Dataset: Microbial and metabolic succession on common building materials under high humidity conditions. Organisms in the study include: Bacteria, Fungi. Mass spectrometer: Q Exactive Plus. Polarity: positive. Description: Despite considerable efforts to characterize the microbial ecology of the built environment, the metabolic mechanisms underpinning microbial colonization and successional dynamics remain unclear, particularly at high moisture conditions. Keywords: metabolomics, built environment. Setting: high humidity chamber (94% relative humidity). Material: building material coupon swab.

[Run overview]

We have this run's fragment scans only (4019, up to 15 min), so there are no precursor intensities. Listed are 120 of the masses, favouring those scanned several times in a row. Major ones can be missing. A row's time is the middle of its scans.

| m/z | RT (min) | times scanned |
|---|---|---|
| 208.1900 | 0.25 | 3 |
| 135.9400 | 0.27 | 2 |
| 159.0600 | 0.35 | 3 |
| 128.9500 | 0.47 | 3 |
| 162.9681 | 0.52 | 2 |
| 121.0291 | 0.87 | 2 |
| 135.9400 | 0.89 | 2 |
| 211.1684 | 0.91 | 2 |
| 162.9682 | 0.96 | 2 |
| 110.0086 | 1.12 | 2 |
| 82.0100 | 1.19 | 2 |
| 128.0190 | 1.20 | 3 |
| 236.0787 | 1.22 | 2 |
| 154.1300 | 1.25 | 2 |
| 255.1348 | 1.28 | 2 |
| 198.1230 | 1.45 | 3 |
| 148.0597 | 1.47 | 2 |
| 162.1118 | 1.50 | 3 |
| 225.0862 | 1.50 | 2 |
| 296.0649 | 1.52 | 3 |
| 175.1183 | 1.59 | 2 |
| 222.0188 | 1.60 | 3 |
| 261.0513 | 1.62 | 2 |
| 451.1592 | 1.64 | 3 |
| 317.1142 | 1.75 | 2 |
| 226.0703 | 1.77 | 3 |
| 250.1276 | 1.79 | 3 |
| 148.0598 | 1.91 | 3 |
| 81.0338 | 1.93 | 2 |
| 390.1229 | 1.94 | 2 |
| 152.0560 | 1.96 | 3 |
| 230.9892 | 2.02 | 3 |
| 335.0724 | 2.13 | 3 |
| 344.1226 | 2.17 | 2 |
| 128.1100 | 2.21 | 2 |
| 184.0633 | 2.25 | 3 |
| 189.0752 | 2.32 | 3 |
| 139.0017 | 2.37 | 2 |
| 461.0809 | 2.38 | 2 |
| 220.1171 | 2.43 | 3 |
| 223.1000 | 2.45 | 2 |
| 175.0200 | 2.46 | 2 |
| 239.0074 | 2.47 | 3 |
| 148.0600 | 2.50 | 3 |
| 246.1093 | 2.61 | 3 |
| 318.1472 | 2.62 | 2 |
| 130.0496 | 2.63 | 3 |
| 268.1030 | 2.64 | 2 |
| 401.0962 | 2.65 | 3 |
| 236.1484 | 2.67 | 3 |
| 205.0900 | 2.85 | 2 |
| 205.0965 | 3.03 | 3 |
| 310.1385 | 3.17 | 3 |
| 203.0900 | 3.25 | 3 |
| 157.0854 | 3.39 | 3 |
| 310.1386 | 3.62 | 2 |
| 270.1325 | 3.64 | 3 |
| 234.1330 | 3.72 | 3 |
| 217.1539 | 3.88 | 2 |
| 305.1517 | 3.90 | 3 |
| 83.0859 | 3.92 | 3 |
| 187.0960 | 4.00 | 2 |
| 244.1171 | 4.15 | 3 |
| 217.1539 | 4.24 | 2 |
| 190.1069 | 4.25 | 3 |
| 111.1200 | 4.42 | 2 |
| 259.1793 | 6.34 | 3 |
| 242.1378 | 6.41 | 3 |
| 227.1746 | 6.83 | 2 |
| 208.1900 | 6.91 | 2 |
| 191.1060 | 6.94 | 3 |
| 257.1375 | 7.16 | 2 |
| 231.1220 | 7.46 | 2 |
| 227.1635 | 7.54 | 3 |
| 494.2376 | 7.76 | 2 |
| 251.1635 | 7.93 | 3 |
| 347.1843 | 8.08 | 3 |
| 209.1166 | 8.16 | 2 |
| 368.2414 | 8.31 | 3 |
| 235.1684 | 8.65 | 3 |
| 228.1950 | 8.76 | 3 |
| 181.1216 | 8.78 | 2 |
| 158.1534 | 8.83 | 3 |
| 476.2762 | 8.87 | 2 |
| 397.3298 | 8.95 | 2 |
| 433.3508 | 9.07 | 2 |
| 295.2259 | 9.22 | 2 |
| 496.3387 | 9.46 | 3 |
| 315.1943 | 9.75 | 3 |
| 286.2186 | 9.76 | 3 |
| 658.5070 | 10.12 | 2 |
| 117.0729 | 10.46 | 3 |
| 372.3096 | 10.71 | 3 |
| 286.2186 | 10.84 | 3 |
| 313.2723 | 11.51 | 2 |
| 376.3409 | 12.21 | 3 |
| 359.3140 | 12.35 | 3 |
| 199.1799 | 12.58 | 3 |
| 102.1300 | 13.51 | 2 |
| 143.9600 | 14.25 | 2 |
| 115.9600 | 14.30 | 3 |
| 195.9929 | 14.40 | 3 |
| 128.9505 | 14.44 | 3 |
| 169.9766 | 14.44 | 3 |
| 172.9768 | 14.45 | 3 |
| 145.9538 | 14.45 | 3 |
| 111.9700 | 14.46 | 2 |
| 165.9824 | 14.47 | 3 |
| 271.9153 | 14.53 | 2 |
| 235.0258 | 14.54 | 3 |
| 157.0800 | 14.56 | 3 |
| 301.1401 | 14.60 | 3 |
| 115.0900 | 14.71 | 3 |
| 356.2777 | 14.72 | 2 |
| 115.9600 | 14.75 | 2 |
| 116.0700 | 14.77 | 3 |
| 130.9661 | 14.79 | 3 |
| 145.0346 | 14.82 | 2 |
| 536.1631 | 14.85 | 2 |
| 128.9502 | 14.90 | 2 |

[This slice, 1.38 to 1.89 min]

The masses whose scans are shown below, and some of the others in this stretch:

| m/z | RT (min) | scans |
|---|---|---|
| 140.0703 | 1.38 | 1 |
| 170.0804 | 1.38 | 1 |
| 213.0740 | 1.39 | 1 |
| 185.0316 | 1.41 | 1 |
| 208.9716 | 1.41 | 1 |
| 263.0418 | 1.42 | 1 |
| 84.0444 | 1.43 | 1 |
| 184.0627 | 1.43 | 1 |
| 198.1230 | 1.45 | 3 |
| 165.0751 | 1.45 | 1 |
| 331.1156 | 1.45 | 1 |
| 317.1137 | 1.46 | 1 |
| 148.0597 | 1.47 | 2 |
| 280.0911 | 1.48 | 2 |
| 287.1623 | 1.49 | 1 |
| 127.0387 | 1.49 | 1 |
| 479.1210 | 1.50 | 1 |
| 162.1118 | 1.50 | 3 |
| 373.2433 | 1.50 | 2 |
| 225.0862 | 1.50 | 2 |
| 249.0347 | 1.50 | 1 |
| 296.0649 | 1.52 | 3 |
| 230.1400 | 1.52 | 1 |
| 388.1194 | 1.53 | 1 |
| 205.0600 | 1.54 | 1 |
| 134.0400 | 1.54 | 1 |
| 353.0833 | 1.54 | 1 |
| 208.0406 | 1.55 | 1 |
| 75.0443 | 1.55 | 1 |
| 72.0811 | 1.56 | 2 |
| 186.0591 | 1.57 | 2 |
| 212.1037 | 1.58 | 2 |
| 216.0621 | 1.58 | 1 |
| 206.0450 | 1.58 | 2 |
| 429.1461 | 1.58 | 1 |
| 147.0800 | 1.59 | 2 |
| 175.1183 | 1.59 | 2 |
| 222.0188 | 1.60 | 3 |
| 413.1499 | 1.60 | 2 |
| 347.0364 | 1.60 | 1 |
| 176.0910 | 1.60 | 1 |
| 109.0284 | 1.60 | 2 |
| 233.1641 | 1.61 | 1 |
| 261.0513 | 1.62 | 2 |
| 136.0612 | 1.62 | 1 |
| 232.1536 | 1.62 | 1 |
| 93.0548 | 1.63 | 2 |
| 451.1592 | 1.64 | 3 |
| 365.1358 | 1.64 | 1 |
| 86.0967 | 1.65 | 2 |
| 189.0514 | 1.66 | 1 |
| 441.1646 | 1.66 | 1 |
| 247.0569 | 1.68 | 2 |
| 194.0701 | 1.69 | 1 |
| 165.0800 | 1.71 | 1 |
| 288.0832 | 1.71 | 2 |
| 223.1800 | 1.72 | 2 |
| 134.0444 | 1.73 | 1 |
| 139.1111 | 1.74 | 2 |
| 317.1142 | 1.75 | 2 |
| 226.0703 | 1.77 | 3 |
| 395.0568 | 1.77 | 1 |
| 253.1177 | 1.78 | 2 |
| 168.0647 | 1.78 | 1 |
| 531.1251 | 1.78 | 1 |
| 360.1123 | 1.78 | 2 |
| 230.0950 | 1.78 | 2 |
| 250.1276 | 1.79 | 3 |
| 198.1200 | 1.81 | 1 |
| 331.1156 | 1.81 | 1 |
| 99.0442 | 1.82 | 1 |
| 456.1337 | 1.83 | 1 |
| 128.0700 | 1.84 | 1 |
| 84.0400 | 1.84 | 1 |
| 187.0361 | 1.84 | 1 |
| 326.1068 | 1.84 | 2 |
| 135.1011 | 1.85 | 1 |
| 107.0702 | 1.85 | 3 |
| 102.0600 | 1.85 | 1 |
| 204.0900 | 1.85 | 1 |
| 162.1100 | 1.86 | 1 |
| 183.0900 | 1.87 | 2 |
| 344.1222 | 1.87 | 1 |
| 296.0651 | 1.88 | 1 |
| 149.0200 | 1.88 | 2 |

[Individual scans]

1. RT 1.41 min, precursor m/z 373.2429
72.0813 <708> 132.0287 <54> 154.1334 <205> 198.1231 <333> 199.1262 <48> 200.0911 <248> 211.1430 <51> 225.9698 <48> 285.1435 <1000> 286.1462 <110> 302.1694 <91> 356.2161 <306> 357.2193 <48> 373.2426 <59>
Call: C17H33N4O5+; most likely C17H32N4O5 as [M+H]+. No structure assigned. Likely class: Carboxylic acids and derivatives.
Peaks:
- 72.0813 = C4H10N+
- 132.0287 = C4H6NO4+
- 154.1334 = C8H16N3+
- 198.1231 = C9H16N3O2+
- 200.0911 = C9H14NO4+
- 211.1430 = C11H19N2O2+
- 285.1435 = C13H21N2O5+ loss of C4H12N2
- 302.1694 = C13H24N3O5+ loss of C4H9N
- 356.2161 = C17H30N3O5+ loss of NH3
- 373.2426 = precursor
Possible structures for C17H32N4O5 [M+H]+ (probability):
- Kojistatin A, CCC(C)C(NC(=O)C1OC1C(=O)O)C(=O)NCCCCNCCCN: 0.19
- CC(C)CC(NC(=O)C1OC1C(=O)O)C(=O)N(CCCN)CCCCN: 0.10
- CCC(C)C(NC(=O)C1OC1C(=O)O)C(=O)NCCCNCCCCN (in silico): 0.06
- other: 0.65

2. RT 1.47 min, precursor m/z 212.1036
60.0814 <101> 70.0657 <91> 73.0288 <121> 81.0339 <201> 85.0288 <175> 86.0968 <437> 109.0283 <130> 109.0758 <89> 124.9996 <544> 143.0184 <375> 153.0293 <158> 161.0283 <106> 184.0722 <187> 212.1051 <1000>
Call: Composition C7H19NO4P+; not identified further. A better scan would help confirm this.

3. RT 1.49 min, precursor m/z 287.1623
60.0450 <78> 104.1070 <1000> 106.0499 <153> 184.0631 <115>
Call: Small ions: 104.1070 C5H14NO+, 60.0450 C2H6NO+. Commonly read as 104.1070 (choline), though other structures fit.

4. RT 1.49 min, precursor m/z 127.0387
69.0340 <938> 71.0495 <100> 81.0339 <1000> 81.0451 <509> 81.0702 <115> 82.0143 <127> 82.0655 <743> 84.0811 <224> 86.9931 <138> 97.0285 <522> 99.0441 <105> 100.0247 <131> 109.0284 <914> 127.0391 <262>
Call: Mass differences fit H2O to 109.0284, CO to 99.0441, CH2O to 97.0285, CH2O2 to 81.0339. Small ions: 109.0284 C6H5O2+, 99.0441 C5H7O2+, 97.0285 C5H5O2+, 81.0451 C4H5N2+, 81.0339 C5H5O+, 71.0495 C4H7O+, 69.0340 C4H5O+.

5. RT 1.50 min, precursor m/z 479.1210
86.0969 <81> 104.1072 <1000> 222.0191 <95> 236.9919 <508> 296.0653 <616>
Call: Small ions: 104.1072 C5H14NO+, 86.0969 C5H12N+. Commonly read as 104.1072 (choline), though other structures fit.

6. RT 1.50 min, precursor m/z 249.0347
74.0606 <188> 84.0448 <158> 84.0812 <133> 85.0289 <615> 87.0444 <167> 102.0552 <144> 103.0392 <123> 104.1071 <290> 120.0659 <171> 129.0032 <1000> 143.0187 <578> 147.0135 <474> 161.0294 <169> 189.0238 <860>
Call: Small ions: 84.0448 C4H6NO+. Commonly read as 84.0448 (glutamate or glutamine fragment), though other structures fit.

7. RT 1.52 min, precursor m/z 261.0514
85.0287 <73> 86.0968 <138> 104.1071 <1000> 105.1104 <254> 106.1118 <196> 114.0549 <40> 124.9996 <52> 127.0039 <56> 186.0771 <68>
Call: Small ions: 85.0287 C4H5O2+.

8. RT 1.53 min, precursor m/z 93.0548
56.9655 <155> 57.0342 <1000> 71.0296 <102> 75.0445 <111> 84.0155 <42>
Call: Composition C3H9O3+; not identified further. This ion alone may not settle the call.
Peaks:
- 57.0342 = C3H5O+ loss of 2 H2O
- 75.0445 = C3H7O2+ loss of H2O

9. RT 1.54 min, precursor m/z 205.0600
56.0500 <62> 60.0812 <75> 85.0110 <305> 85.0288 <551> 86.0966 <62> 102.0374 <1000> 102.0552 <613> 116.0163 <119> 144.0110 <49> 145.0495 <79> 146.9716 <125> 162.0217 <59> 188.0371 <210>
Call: Small ions: 102.0552 C4H8NO2+, 85.0288 C4H5O2+, 56.0500 C3H6N+. Commonly read as 85.0288 (the acylcarnitine marker), though other structures fit.

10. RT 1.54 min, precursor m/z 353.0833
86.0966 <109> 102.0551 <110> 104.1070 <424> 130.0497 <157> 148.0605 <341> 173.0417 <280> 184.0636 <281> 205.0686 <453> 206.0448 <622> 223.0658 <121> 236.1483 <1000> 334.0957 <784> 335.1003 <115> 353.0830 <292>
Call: Small ions: 130.0497 C5H8NO3+, 104.1070 C5H14NO+, 102.0551 C4H8NO2+, 86.0966 C5H12N+. Commonly read as 104.1070 (choline), though other structures fit.

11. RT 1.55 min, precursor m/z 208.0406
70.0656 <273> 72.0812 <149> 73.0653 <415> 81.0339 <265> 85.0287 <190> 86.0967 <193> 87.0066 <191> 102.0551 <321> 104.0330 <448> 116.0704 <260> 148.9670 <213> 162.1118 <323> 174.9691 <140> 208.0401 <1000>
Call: Mass differences fit C3H9N to 148.9670. Small ions: 102.0551 C4H8NO2+, 85.0287 C4H5O2+, 73.0653 C4H9O+, 72.0812 C4H10N+, 70.0656 C4H8N+. Commonly read as 70.0656 (proline immonium), though other structures fit.

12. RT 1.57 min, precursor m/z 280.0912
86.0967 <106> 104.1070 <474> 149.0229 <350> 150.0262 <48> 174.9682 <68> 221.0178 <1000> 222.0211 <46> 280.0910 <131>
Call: [M+Na]+ of C8H20NO6P: Glycero-3-phosphocholine, C[N+](C)(C)CCOP(=O)([O-])OCC(O)CO. Likely class: Glycerophospholipids.
Peaks:
- 86.0967 = C5H12N+
- 104.1070 = C5H14NO+ choline
- 221.0178 = C5H11NaO6P+ loss of C3H9N
- 280.0910 = precursor
Possible structures for C8H20NO6P [M+Na]+ (probability):
- Glycero-3-phosphocholine, C[N+](C)(C)CCOP(=O)([O-])OCC(O)CO: 0.94
- other: 0.06

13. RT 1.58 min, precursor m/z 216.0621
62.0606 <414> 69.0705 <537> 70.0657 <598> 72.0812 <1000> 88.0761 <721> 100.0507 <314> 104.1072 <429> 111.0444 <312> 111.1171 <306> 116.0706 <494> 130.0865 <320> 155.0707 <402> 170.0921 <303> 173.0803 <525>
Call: [M+H]+ of C5H14NO6P, probably glycerol-3-phosphoethanolamine, NCCOP(=O)(O)OCC(O)CO. A better scan would help confirm this.
Peaks:
- 62.0606 = C2H8NO+
- 69.0705 = C5H9+
- 70.0657 = C4H8N+
- 72.0812 = C4H10N+
- 88.0761 = C4H10NO+
- 104.1072 = C5H14NO+
- 116.0706 = C5H10NO2+
Possible structures for C5H14NO6P [M+H]+ (probability):
- glycerol-3-phosphoethanolamine, NCCOP(=O)(O)OCC(O)CO: 0.78
- other: 0.22

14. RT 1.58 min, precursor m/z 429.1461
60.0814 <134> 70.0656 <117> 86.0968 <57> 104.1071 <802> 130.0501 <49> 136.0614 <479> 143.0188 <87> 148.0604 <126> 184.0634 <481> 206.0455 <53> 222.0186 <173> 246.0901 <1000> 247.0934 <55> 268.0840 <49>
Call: Small ions: 104.1071 C5H14NO+, 86.0968 C5H12N+, 70.0656 C4H8N+, 60.0814 C3H10N+. Commonly read as 104.1071 (choline), though other structures fit.

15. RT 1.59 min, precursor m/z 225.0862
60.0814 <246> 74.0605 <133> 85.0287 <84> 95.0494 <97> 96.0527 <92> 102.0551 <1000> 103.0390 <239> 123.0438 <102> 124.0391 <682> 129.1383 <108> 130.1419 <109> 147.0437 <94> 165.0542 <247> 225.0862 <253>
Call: Composition C10H13N2O4+; not identified further.
Peaks:
- 74.0605 = C3H8NO+
- 85.0287 = C4H5O2+
- 95.0494 = C6H7O+
- 102.0551 = C4H8NO2+
- 103.0390 = C4H7O3+
- 123.0438 = C7H7O2+
- 124.0391 = C6H6NO2+
- 147.0437 = C9H7O2+ loss of CH6N2O2
- 165.0542 = C9H9O3+ loss of CH4N2O
- 225.0862 = precursor

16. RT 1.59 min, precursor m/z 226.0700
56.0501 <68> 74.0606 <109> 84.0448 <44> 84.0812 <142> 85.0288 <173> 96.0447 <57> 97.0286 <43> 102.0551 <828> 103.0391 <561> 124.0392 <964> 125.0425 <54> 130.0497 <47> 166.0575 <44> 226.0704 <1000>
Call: Composition C10H12NO5+; not identified further.
Peaks:
- 56.0501 = C3H6N+
- 74.0606 = C3H8NO+
- 84.0448 = C4H6NO+
- 85.0288 = C4H5O2+
- 96.0447 = C5H6NO+
- 97.0286 = C5H5O2+
- 102.0551 = C4H8NO2+
- 103.0391 = C4H7O3+
- 124.0392 = C6H6NO2+
- 130.0497 = C5H8NO3+ loss of C5H4O2
- 226.0704 = precursor
Possible structures for C10H12NO5 [M]+ (probability):
- O=C(O)CC(O)C[n+]1cccc(C(=O)O)c1 (in silico): 0.09
- O=C(O)c1ccc[n+](CCC(O)C(=O)O)c1 (in silico): 0.07
- other: 0.84

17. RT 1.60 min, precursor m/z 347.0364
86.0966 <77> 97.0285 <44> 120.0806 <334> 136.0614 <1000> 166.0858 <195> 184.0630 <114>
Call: Small ions: 120.0806 C8H10N+, 86.0966 C5H12N+. Commonly read as 120.0806 (phenylalanine immonium), though other structures fit.

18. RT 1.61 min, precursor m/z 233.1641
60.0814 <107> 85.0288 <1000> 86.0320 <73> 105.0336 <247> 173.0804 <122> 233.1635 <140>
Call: Composition C14H21N2O+; not identified further. A better scan would help confirm this. Much of the strong signal is not assigned to this ion.

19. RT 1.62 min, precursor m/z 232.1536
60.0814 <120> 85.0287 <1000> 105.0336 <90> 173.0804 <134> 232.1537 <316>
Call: [M+H]+ of CAR 4:0, C11H21NO4 (rule-based lipid annotation).
Peaks:
- 60.0814 = C3H10N+
- 85.0287 = C4H5O2+
- 105.0336 = C7H5O+
- 173.0804 = C8H13O4+ loss of C3H9N
- 232.1537 = precursor

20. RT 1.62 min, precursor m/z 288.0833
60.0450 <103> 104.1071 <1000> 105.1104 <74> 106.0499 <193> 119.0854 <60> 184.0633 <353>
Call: Tentatively CCOC1OC(CO)C(O)C(O)C1NC(C)=O (C10H19NO6, [M+K]+). Likely class: Organooxygen compounds. This ion alone may not settle the call.
Peaks:
- 60.0450 = C2H6NO+
- 104.1071 = C5H14NO+
- 106.0499 = C3H8NO3+
- 119.0854 = C9H11+

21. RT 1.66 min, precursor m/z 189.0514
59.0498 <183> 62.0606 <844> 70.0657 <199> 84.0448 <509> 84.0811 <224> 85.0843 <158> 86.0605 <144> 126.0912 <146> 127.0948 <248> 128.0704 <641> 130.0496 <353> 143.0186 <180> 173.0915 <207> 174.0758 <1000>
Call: Small ions: 130.0496 C5H8NO3+, 86.0605 C4H8NO+, 84.0448 C4H6NO+, 62.0606 C2H8NO+, 59.0498 C3H7O+. Commonly read as 84.0448 (glutamate or glutamine fragment), though other structures fit.

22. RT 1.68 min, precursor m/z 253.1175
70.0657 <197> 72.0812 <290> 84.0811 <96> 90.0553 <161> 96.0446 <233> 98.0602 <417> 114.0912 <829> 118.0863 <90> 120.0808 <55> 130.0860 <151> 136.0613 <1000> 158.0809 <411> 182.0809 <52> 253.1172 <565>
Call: Composition C12H17N2O4+; not identified further.
Peaks:
- 70.0657 = C4H8N+
- 72.0812 = C4H10N+
- 84.0811 = C5H10N+
- 90.0553 = C3H8NO2+
- 96.0446 = C5H6NO+
- 98.0602 = C5H8NO+
- 114.0912 = C6H12NO+
- 118.0863 = C5H12NO2+
- 120.0808 = C8H10N+
- 130.0860 = C6H12NO2+
- 158.0809 = C7H12NO3+ loss of C5H5NO
- 182.0809 = C9H12NO3+ loss of C3H5NO
- 253.1172 = precursor

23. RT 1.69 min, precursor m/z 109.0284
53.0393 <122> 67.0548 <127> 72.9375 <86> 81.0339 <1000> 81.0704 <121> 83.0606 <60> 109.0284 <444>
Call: Composition C6H5O2+; not identified further. A better scan would help confirm this.
Peaks:
- 53.0393 = C4H5+ loss of C2O2
- 81.0339 = C5H5O+ loss of CO
- 109.0284 = precursor
Possible structures (probability):
- 1,4-benzoquinone, O=C1C=CC(=O)C=C1 as [M+H]+: 0.37
- 1,2-Benzoquinone, O=C1C=CC=CC1=O as [M+H]+: 0.13
- Pyrogallol, Oc1cccc(O)c1O as [M+H-H2O]+: 0.03
- Hydroxyquinol, Oc1ccc(O)c(O)c1 as [M+H-H2O]+: 0.03
- other: 0.44

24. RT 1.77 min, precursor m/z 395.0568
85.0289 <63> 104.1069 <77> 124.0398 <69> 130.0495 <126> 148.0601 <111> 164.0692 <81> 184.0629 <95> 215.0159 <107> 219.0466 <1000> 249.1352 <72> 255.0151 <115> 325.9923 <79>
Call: Formula candidates: C13H19N2O8S2+, score 0.68. Top candidate: [M+H]+ of C13H18N2O8S2. Under C13H19N2O8S2+: assigned ions: 255.0151 C11H11O3S2+, 219.0466 C12H11O2S+, 148.0601 C5H10NO4+, 130.0495 C5H8NO3+, 124.0398 C6H6NO2+, 104.1069 C5H14NO+, 85.0289 C4H5O2+.

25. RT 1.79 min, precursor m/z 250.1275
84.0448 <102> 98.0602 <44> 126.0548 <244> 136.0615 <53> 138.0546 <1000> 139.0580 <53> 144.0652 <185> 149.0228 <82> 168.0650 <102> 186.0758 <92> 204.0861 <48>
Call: Appears at about the same time as scan 20, and together they fit one molecule, C10H19NO6, as [M+K]+ there and [M+H]+ here. Tentatively CCOC1OC(CO)C(O)C(O)C1NC(C)=O (C10H19NO6, [M+H]+). Likely class: Organooxygen compounds.
Peaks:
- 84.0448 = C4H6NO+
- 98.0602 = C5H8NO+
- 126.0548 = C6H8NO2+
- 138.0546 = C7H8NO2+
- 144.0652 = C6H10NO3+
- 168.0650 = C8H10NO3+
- 186.0758 = C8H12NO4+
- 204.0861 = C8H14NO5+ loss of C2H6O
Possible structures for C10H19NO6 [M+H]+ (probability):
- CCOC1OC(CO)C(O)C(O)C1NC(C)=O: 0.66
- other: 0.34

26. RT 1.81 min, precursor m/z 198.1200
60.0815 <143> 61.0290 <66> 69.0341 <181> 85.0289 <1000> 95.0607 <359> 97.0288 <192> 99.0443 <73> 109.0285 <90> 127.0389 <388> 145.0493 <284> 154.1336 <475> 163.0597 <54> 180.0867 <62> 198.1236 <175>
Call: Small ions: 61.0290 C2H5O2+.

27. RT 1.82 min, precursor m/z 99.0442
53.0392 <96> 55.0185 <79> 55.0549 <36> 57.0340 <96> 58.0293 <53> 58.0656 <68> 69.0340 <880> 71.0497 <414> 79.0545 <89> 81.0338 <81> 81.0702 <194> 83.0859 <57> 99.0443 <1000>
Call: Best ion formula, uncertain: C5H7O2+.
Peaks:
- 53.0392 = C4H5+ loss of CH2O2
- 55.0185 = C3H3O+ loss of C2H4O
- 55.0549 = C4H7+ loss of CO2
- 57.0340 = C3H5O+ loss of C2H2O
- 69.0340 = C4H5O+ loss of CH2O
- 71.0497 = C4H7O+ loss of CO
- 81.0338 = C5H5O+ loss of H2O
- 99.0443 = precursor

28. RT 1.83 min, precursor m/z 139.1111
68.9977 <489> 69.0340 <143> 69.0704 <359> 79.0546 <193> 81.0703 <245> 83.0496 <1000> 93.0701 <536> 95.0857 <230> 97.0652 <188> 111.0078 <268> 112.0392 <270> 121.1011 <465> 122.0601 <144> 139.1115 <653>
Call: C9H15O+; most likely C9H14O as [M+H]+. No structure assigned.
Peaks:
- 69.0340 = C4H5O+ loss of C5H10
- 69.0704 = C5H9+ loss of C4H6O
- 79.0546 = C6H7+ loss of C3H8O
- 81.0703 = C6H9+ loss of C3H6O
- 83.0496 = C5H7O+ loss of C4H8
- 93.0701 = C7H9+ loss of C2H6O
- 95.0857 = C7H11+ loss of C2H4O
- 97.0652 = C6H9O+ loss of C3H6
- 121.1011 = C9H13+ loss of H2O
- 139.1115 = precursor
Possible structures for C9H14O [M+H]+ (probability):
- Isophorone, CC1=CC(=O)CC(C)(C)C1: 0.04
- 7-methylocta-1,6-dien-3-one, C=CC(=O)CCC=C(C)C: 0.04
- Trans,cis-2,6-Nonadienal, CCC=CCCC=CC=O: 0.03
- other: 0.89

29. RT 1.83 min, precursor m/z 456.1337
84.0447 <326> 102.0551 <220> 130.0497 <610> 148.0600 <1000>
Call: Best ion formula, uncertain: C16H26NO14+.
Peaks:
- 84.0447 = C4H6NO+
- 102.0551 = C4H8NO2+
- 130.0497 = C5H8NO3+
- 148.0600 = C5H10NO4+

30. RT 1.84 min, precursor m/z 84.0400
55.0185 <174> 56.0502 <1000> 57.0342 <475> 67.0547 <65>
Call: No annotation.

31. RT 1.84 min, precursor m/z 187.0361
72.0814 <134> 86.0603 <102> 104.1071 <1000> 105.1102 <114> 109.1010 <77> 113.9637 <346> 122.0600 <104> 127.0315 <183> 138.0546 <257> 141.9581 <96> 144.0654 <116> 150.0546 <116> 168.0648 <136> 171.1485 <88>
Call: Best ion formula, uncertain: C9H8NaO3+. This ion alone may not settle the call. Much of the strong signal is not assigned to this ion.

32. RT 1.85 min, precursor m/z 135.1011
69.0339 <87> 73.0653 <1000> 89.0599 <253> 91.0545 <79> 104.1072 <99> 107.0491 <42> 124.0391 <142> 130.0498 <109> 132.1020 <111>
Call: [M+H]+ of C6H14O3, probably 2-(2-Ethoxyethoxy)ethanol, CCOCCOCCO. Likely class: Organooxygen compounds. A better scan would help confirm this.
Peaks:
- 69.0339 = C4H5O+
- 73.0653 = C4H9O+ loss of C2H6O2
- 89.0599 = C4H9O2+ loss of C2H6O
Possible structures for C6H14O3 [M+H]+ (probability):
- 2-(2-Ethoxyethoxy)ethanol, CCOCCOCCO: 0.73
- other: 0.27

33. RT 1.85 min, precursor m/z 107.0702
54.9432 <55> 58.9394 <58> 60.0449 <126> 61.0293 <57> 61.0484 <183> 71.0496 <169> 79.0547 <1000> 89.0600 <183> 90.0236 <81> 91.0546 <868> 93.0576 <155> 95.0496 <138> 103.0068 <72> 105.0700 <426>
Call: Composition C4H11O3+; not identified further. Much of the strong signal is not assigned to this ion.

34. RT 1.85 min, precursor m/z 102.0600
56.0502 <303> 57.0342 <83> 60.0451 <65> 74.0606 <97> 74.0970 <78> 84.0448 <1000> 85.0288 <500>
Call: No annotation.

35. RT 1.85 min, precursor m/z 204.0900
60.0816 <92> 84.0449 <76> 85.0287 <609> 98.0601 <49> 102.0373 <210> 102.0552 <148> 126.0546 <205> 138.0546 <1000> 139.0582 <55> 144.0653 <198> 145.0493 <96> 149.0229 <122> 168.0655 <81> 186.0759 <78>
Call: Small ions: 84.0449 C4H6NO+.

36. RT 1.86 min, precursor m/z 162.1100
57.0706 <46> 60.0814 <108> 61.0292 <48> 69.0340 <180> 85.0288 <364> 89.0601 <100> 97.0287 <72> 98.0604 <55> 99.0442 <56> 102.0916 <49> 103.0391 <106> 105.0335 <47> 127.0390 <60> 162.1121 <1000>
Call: Composition C7H16NO3+; not identified further.
Peaks:
- 57.0706 = C4H9+
- 60.0814 = C3H10N+
- 61.0292 = C2H5O2+
- 69.0340 = C4H5O+
- 85.0288 = C4H5O2+
- 89.0601 = C4H9O2+ loss of C3H7NO
- 98.0604 = C5H8NO+
- 99.0442 = C5H7O2+
- 102.0916 = C5H12NO+ loss of C2H4O2
- 103.0391 = C4H7O3+ loss of C3H9N
- 162.1121 = precursor

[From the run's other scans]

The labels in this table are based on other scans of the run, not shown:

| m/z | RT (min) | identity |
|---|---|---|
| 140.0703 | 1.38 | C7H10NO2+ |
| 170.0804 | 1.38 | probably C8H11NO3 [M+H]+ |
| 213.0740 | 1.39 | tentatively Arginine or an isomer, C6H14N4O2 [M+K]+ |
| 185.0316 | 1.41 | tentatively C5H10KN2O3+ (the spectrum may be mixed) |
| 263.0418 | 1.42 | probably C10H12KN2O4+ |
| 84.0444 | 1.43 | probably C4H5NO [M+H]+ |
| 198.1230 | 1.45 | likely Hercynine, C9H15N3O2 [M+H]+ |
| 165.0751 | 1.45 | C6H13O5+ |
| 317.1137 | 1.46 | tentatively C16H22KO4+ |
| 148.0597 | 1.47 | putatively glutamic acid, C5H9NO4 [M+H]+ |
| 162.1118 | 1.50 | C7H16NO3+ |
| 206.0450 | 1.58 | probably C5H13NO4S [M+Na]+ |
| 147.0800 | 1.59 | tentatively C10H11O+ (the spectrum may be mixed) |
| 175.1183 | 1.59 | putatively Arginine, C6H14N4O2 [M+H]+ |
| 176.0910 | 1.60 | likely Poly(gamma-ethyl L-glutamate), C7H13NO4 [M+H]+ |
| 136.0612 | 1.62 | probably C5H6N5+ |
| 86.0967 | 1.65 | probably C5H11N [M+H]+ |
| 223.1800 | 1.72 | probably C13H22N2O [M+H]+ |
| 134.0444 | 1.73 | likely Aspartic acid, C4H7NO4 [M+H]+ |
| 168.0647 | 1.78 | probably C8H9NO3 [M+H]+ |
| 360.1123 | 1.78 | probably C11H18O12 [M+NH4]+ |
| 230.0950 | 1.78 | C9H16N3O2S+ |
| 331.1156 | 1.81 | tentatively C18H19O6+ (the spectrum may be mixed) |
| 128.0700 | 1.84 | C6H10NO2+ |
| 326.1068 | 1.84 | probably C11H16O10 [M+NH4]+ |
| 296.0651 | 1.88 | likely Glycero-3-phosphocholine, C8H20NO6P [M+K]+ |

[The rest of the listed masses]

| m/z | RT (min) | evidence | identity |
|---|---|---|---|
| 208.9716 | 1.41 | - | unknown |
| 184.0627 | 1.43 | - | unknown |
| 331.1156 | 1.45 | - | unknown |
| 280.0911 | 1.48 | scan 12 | Glycero-3-phosphocholine, C8H20NO6P [M+Na]+ |
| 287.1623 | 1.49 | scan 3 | unknown |
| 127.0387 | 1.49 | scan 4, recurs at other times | unknown (perhaps background, or a peak's tail) |
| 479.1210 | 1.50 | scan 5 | unknown |
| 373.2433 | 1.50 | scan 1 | probably C17H32N4O5 [M+H]+ |
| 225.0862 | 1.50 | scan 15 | C10H13N2O4+ |
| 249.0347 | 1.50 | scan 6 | unknown |
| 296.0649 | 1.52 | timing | probably [M+K]+ of the molecule that gives 280.0911 (Glycero-3-phosphocholine) |
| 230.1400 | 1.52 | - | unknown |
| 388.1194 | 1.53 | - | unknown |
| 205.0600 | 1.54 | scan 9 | unknown |
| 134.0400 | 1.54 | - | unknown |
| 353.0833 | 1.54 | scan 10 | unknown |
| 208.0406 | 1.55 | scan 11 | unknown |
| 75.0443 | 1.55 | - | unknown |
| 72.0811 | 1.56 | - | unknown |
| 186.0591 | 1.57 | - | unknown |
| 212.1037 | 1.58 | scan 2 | probably C7H19NO4P+ |
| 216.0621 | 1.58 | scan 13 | likely glycerol-3-phosphoethanolamine, C5H14NO6P [M+H]+ |
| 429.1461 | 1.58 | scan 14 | unknown |
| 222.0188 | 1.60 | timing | probably [M+K]+ of the molecule that gives 206.0450 (C5H13NO4S) |
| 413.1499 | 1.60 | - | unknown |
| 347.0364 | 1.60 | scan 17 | unknown |
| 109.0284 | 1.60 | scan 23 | probably C6H5O2+ |
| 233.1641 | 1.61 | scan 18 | probably C14H21N2O+ (the spectrum may be mixed) |
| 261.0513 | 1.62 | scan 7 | unknown |
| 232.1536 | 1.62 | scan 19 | CAR 4:0, C11H21NO4 [M+H]+ |
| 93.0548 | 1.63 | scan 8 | probably C3H9O3+ |
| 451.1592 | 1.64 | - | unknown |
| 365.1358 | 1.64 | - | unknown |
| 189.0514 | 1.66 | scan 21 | unknown |
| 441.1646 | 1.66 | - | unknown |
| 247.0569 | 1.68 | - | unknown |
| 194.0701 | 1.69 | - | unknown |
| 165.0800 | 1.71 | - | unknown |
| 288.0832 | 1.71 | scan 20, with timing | probably [M+K]+ of the molecule that gives 250.1276 (tentatively CCOC1OC(CO)C(O)C(O)C1NC(C)=O) |
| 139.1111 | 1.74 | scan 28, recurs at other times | probably C9H14O [M+H]+ (perhaps background, or a peak's tail) |
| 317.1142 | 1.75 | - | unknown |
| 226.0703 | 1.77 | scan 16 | C10H12NO5+ |
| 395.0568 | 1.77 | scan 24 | unknown |
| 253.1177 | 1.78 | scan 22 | C12H17N2O4+ |
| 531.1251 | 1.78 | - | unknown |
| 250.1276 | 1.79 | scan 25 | tentatively CCOC1OC(CO)C(O)C(O)C1NC(C)=O, C10H19NO6 [M+H]+ |
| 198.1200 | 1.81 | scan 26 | unknown |
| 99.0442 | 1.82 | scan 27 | tentatively C5H7O2+ |
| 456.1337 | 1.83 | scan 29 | tentatively C16H26NO14+ |
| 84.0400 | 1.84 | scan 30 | unknown |
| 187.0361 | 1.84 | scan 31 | tentatively C9H8NaO3+ (the spectrum may be mixed) |
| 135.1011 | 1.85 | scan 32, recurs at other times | likely 2-(2-Ethoxyethoxy)ethanol, C6H14O3 [M+H]+, usually a lab contaminant (perhaps background, or a peak's tail) |
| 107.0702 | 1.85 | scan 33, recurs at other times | probably C4H11O3+ (the spectrum may be mixed) (perhaps background, or a peak's tail) |
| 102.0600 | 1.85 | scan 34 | unknown |
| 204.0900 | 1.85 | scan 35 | unknown |
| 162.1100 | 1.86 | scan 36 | C7H16NO3+ |
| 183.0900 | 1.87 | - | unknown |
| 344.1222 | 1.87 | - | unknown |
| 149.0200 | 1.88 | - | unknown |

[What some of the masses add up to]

- At 1.48 min, 2 masses probably come from one molecule, Glycero-3-phosphocholine (C8H20NO6P): 280.0911 [M+Na]+ and 296.0649 [M+K]+.
- At 1.58 min, 2 masses probably come from one molecule, C5H13NO4S: 206.0450 [M+Na]+ and 222.0188 [M+K]+.
- At 1.79 min, 2 masses probably come from one molecule, tentatively CCOC1OC(CO)C(O)C(O)C1NC(C)=O (C10H19NO6): 250.1276 [M+H]+ and 288.0832 [M+K]+.